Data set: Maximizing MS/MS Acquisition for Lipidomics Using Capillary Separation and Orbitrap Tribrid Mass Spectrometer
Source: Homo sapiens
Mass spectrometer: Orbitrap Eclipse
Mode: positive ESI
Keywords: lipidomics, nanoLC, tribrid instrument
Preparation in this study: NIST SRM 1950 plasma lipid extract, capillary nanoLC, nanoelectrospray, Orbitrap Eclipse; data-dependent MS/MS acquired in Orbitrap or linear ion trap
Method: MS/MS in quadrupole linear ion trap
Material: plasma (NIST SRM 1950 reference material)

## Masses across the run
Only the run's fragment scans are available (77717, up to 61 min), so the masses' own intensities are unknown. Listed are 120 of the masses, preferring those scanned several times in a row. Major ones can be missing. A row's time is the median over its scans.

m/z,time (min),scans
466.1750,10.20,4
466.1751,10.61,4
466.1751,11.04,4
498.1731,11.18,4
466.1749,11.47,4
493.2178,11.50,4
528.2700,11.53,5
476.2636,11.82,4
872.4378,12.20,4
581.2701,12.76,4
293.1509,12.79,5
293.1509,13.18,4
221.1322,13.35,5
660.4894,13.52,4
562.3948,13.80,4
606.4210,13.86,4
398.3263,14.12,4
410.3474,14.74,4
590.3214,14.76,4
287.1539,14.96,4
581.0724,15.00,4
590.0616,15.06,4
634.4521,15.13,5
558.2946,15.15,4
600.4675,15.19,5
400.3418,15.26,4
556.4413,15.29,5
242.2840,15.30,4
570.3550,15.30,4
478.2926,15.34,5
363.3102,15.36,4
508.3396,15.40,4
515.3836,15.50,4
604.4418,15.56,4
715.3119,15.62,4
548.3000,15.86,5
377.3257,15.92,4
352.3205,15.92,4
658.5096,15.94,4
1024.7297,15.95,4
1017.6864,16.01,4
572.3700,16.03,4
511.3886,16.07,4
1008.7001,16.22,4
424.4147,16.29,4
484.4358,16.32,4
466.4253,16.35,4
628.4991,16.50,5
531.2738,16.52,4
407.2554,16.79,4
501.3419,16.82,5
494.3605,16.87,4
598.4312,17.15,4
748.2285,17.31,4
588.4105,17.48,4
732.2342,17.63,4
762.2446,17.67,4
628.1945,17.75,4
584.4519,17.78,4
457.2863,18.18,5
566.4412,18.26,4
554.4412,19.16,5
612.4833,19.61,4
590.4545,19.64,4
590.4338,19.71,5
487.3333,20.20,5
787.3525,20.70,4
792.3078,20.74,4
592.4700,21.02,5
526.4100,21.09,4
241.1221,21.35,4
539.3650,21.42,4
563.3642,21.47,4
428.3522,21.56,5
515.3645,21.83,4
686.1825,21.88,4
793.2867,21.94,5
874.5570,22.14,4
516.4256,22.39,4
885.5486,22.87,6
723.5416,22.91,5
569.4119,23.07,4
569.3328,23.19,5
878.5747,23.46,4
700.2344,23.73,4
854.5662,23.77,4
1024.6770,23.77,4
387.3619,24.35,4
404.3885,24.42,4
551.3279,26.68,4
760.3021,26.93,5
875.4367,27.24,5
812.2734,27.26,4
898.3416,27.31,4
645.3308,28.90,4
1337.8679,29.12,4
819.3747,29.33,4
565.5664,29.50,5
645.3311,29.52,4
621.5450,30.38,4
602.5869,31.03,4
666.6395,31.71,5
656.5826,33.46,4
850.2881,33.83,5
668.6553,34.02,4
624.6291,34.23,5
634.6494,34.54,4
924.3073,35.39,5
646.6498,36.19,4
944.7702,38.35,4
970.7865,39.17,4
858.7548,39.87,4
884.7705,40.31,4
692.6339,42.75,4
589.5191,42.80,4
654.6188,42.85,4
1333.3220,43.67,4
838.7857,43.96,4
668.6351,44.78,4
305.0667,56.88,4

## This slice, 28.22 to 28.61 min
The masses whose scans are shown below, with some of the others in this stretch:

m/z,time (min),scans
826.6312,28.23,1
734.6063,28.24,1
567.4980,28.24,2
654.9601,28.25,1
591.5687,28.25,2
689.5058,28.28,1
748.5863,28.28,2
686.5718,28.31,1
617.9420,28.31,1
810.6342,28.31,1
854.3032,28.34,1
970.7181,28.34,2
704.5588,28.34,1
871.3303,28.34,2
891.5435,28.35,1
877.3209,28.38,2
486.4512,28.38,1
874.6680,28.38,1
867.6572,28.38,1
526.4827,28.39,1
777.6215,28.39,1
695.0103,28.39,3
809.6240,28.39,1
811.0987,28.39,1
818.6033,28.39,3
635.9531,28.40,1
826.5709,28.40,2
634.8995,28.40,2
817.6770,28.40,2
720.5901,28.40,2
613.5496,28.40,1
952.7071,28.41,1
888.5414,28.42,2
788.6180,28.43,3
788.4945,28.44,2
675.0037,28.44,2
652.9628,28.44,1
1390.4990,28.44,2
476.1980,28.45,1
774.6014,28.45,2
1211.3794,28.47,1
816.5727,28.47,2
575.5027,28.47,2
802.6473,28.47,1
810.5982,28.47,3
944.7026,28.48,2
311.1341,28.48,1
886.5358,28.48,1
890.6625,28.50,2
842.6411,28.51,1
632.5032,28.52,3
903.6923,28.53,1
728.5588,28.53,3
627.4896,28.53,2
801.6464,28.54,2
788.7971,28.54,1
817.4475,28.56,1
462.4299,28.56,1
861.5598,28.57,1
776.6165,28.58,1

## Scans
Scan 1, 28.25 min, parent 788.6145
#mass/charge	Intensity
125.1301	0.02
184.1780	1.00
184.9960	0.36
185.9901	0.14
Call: Tentative composition C44H87NO8P+. A better scan would help confirm this. Some main peaks are unassigned, so the spectrum may be mixed.

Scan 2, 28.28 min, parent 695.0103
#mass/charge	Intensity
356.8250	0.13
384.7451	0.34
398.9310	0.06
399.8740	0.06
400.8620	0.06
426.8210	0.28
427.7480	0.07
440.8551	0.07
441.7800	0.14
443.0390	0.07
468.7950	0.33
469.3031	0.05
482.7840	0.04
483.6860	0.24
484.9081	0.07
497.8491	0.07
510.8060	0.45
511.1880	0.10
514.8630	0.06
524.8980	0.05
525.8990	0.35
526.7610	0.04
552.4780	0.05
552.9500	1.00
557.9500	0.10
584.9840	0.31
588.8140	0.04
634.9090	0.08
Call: Likely inorganic or metal-containing ion.

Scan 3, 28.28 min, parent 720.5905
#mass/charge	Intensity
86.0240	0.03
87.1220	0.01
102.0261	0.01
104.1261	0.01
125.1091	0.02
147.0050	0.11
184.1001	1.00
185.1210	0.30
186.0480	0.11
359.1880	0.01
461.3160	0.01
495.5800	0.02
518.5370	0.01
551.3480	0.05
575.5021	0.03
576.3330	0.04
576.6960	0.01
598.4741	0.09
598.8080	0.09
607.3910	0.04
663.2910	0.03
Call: Tentative composition C40H83NO7P+.
Assigned peaks: m/z 147.0050 CH8O6P+

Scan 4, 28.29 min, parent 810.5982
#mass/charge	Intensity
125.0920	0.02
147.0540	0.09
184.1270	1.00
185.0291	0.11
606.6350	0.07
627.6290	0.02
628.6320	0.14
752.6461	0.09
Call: Tentative composition C44H86NNaO8P+. Another ion of the same compound would help confirm this. Some main peaks are unassigned, so the spectrum may be mixed.

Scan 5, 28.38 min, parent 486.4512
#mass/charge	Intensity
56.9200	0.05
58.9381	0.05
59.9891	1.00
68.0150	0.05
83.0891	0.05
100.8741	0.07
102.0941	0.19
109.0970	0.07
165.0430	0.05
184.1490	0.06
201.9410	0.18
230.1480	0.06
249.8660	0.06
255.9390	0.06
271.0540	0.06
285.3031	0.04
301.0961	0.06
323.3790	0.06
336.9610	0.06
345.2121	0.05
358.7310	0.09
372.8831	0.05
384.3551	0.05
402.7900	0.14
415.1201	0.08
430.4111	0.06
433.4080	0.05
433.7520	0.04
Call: Tentative composition C29H60NO4+. Some main peaks are unassigned, so the spectrum may be mixed.

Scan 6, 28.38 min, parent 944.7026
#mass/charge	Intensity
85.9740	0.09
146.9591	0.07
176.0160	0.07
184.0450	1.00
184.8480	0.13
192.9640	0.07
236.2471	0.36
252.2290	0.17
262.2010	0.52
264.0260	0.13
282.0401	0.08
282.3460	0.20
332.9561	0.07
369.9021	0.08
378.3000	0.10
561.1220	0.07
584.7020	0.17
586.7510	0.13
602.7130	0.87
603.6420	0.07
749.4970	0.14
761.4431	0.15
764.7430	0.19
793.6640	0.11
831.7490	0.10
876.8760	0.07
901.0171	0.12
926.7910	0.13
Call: Tentative composition C52H98NO13+.

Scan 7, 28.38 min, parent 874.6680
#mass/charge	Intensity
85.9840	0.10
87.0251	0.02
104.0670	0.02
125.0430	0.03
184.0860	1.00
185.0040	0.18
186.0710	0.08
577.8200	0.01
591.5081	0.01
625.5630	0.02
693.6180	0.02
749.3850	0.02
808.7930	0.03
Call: Ion formula C52H93NO7P+; adduct and structure open. Class: Glycerophospholipids. A better scan would help confirm this.

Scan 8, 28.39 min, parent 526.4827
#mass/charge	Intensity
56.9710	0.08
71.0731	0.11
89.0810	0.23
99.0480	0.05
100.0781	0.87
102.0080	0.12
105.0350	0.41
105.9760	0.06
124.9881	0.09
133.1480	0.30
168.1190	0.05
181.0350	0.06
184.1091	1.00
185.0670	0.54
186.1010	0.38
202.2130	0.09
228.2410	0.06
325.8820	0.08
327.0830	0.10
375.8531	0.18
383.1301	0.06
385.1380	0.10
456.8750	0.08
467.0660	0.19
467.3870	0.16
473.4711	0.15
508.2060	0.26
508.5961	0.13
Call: Tentative composition C32H64NO4+.

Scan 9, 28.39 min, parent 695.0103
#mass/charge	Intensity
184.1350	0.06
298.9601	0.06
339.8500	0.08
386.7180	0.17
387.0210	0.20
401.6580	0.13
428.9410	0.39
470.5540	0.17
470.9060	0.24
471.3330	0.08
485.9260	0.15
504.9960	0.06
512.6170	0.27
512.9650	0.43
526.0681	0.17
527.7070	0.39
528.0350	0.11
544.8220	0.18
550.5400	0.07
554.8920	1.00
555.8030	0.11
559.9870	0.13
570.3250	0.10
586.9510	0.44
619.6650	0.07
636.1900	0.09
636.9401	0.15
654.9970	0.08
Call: Likely inorganic or metal-containing ion.

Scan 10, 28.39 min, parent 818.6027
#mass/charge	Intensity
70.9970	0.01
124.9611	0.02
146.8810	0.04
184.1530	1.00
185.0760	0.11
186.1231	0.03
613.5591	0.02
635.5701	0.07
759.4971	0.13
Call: Tentative composition C48H85NO7P+. A better scan would help confirm this. Some main peaks are unassigned, so the spectrum may be mixed.

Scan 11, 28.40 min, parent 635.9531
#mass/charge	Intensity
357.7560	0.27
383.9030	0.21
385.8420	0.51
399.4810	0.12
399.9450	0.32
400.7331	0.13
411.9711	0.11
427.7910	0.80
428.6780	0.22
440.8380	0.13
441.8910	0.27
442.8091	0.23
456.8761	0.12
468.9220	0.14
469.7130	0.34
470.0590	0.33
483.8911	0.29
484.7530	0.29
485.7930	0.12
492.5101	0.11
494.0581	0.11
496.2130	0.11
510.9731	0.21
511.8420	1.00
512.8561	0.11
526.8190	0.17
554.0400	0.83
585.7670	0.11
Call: Likely inorganic or metal-containing ion.

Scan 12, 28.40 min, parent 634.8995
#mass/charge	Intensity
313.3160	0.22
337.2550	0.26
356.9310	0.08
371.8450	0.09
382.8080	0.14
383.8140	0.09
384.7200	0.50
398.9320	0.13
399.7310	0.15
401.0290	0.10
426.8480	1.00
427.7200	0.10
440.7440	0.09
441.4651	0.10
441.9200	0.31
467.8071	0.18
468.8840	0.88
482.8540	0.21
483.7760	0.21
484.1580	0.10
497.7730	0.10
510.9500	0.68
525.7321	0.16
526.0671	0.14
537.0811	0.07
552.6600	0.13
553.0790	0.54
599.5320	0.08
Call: Likely inorganic or metal-containing ion.

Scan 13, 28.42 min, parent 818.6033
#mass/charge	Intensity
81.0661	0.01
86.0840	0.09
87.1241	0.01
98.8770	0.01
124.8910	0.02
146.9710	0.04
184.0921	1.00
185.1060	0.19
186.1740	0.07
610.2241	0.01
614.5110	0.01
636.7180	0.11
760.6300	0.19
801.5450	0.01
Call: Tentative composition C48H85NO7P+. A better scan would help confirm this. Some main peaks are unassigned, so the spectrum may be mixed.

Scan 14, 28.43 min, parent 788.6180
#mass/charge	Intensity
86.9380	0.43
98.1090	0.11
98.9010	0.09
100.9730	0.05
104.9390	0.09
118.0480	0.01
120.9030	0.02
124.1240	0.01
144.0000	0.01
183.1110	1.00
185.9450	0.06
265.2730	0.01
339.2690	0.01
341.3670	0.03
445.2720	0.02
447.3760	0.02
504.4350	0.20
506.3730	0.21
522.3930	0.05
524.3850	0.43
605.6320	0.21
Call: Tentative composition C44H87NO8P+. A better scan would help confirm this. Some main peaks are unassigned, so the spectrum may be mixed.

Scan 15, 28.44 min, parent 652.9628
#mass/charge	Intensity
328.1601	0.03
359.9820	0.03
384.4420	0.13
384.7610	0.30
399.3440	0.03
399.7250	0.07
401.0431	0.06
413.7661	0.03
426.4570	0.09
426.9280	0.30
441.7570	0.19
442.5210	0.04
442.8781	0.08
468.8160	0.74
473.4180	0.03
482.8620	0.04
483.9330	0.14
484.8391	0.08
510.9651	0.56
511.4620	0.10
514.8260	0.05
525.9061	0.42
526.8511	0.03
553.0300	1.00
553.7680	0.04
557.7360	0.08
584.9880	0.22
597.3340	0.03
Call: Likely inorganic or metal-containing ion.

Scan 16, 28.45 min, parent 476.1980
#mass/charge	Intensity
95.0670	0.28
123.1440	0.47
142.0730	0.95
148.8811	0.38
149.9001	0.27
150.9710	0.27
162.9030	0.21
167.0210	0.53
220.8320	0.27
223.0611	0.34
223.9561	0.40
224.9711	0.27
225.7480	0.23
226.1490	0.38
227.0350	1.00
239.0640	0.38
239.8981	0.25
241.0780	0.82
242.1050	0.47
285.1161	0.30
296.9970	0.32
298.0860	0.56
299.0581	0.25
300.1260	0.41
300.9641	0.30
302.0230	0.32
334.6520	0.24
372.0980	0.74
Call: Formula: undetermined. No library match.

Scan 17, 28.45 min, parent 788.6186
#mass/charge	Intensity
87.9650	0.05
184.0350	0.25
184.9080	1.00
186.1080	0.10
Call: Tentative composition C44H87NO8P+. A better scan would help confirm this. Some main peaks are unassigned, so the spectrum may be mixed.

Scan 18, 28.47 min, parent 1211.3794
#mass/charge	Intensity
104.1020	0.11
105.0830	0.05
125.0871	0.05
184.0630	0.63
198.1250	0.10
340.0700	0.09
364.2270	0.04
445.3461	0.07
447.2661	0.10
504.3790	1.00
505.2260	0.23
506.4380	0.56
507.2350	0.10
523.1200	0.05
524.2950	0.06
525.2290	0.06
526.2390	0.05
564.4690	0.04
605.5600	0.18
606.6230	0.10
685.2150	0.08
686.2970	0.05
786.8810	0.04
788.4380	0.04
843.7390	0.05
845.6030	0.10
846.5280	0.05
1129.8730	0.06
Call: Tentative composition C56H68NaO28+. Some main peaks are unassigned, so the spectrum may be mixed.

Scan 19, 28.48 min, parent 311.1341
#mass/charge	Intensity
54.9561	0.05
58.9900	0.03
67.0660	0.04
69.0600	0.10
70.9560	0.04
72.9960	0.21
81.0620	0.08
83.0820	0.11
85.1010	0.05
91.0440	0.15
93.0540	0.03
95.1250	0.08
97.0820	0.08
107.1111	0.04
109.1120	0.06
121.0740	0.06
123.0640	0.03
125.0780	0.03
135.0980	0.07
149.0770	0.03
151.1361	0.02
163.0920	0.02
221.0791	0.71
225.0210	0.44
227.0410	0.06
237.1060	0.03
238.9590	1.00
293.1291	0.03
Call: Likely metal adduct ion. A better scan would help confirm this.

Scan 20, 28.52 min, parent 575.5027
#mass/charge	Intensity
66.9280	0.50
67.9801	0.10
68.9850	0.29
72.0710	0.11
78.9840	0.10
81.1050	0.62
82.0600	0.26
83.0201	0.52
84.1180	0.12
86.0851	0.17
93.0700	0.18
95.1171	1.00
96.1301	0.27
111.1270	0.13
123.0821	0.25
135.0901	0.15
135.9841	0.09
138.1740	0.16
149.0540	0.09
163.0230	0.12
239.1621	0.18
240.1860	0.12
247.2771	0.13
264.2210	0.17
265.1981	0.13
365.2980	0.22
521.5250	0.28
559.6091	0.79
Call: Ion formula C37H67O4+; adduct and structure open. A better scan would help confirm this. Some main peaks are unassigned, so the spectrum may be mixed.

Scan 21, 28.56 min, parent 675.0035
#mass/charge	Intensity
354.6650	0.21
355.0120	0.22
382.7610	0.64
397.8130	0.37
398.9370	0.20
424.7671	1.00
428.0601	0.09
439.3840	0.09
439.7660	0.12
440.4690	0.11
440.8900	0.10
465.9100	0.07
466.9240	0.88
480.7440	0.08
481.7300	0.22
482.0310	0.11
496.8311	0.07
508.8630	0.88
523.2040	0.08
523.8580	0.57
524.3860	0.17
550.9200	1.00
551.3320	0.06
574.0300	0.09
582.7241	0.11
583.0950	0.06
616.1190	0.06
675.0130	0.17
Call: Likely inorganic or metal-containing ion.

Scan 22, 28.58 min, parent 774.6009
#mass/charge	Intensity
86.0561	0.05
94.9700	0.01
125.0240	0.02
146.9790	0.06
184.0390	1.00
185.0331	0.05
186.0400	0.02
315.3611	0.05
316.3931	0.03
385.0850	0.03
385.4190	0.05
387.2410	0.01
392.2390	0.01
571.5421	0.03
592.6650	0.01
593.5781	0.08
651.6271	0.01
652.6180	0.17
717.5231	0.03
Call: Tentative composition C43H85NO8P+.
Assigned peaks: m/z 184.0390 C11H6NO2+

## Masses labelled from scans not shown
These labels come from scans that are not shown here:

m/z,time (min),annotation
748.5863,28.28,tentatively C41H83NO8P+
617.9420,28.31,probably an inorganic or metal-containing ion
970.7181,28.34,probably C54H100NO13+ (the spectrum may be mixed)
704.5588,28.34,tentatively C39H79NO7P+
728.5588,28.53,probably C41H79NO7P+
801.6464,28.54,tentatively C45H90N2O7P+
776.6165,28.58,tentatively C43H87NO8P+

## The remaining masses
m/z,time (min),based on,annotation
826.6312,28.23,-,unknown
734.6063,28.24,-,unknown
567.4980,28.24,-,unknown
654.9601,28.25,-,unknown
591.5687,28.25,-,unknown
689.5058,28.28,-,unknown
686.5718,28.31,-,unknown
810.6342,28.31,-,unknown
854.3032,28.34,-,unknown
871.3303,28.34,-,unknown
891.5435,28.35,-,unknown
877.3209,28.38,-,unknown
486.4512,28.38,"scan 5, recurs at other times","tentatively C29H60NO4+ (the spectrum may be mixed) (perhaps background, or a peak's tail)"
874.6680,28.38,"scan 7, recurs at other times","probably C52H93NO7P+ (perhaps background, or a peak's tail)"
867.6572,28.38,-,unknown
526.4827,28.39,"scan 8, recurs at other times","tentatively C32H64NO4+ (perhaps background, or a peak's tail)"
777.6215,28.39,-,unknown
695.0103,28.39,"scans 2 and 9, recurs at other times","probably an inorganic or metal-containing ion (perhaps background, or a peak's tail)"
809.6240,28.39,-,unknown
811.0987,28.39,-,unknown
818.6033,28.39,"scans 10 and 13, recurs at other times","tentatively C48H85NO7P+ (the spectrum may be mixed) (perhaps background, or a peak's tail)"
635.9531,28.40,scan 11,probably an inorganic or metal-containing ion
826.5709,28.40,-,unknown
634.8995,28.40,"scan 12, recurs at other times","probably an inorganic or metal-containing ion (perhaps background, or a peak's tail)"
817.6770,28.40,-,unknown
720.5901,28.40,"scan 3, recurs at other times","tentatively C40H83NO7P+ (perhaps background, or a peak's tail)"
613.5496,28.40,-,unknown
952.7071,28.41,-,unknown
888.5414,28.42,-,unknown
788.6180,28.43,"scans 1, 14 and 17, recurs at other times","tentatively C44H87NO8P+ (the spectrum may be mixed) (perhaps background, or a peak's tail)"
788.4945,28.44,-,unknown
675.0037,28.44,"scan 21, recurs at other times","probably an inorganic or metal-containing ion (perhaps background, or a peak's tail)"
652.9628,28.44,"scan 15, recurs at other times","probably an inorganic or metal-containing ion (perhaps background, or a peak's tail)"
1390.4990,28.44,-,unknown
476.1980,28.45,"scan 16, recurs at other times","unknown (perhaps background, or a peak's tail)"
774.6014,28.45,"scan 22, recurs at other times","tentatively C43H85NO8P+ (perhaps background, or a peak's tail)"
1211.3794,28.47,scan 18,tentatively C56H68NaO28+ (the spectrum may be mixed)
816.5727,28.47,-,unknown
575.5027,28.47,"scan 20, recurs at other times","probably C37H67O4+ (the spectrum may be mixed) (perhaps background, or a peak's tail)"
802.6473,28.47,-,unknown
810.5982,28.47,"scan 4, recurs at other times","tentatively C44H86NNaO8P+ (the spectrum may be mixed) (perhaps background, or a peak's tail)"
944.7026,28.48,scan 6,tentatively C52H98NO13+
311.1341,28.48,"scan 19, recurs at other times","probably a metal adduct ion (perhaps background, or a peak's tail)"
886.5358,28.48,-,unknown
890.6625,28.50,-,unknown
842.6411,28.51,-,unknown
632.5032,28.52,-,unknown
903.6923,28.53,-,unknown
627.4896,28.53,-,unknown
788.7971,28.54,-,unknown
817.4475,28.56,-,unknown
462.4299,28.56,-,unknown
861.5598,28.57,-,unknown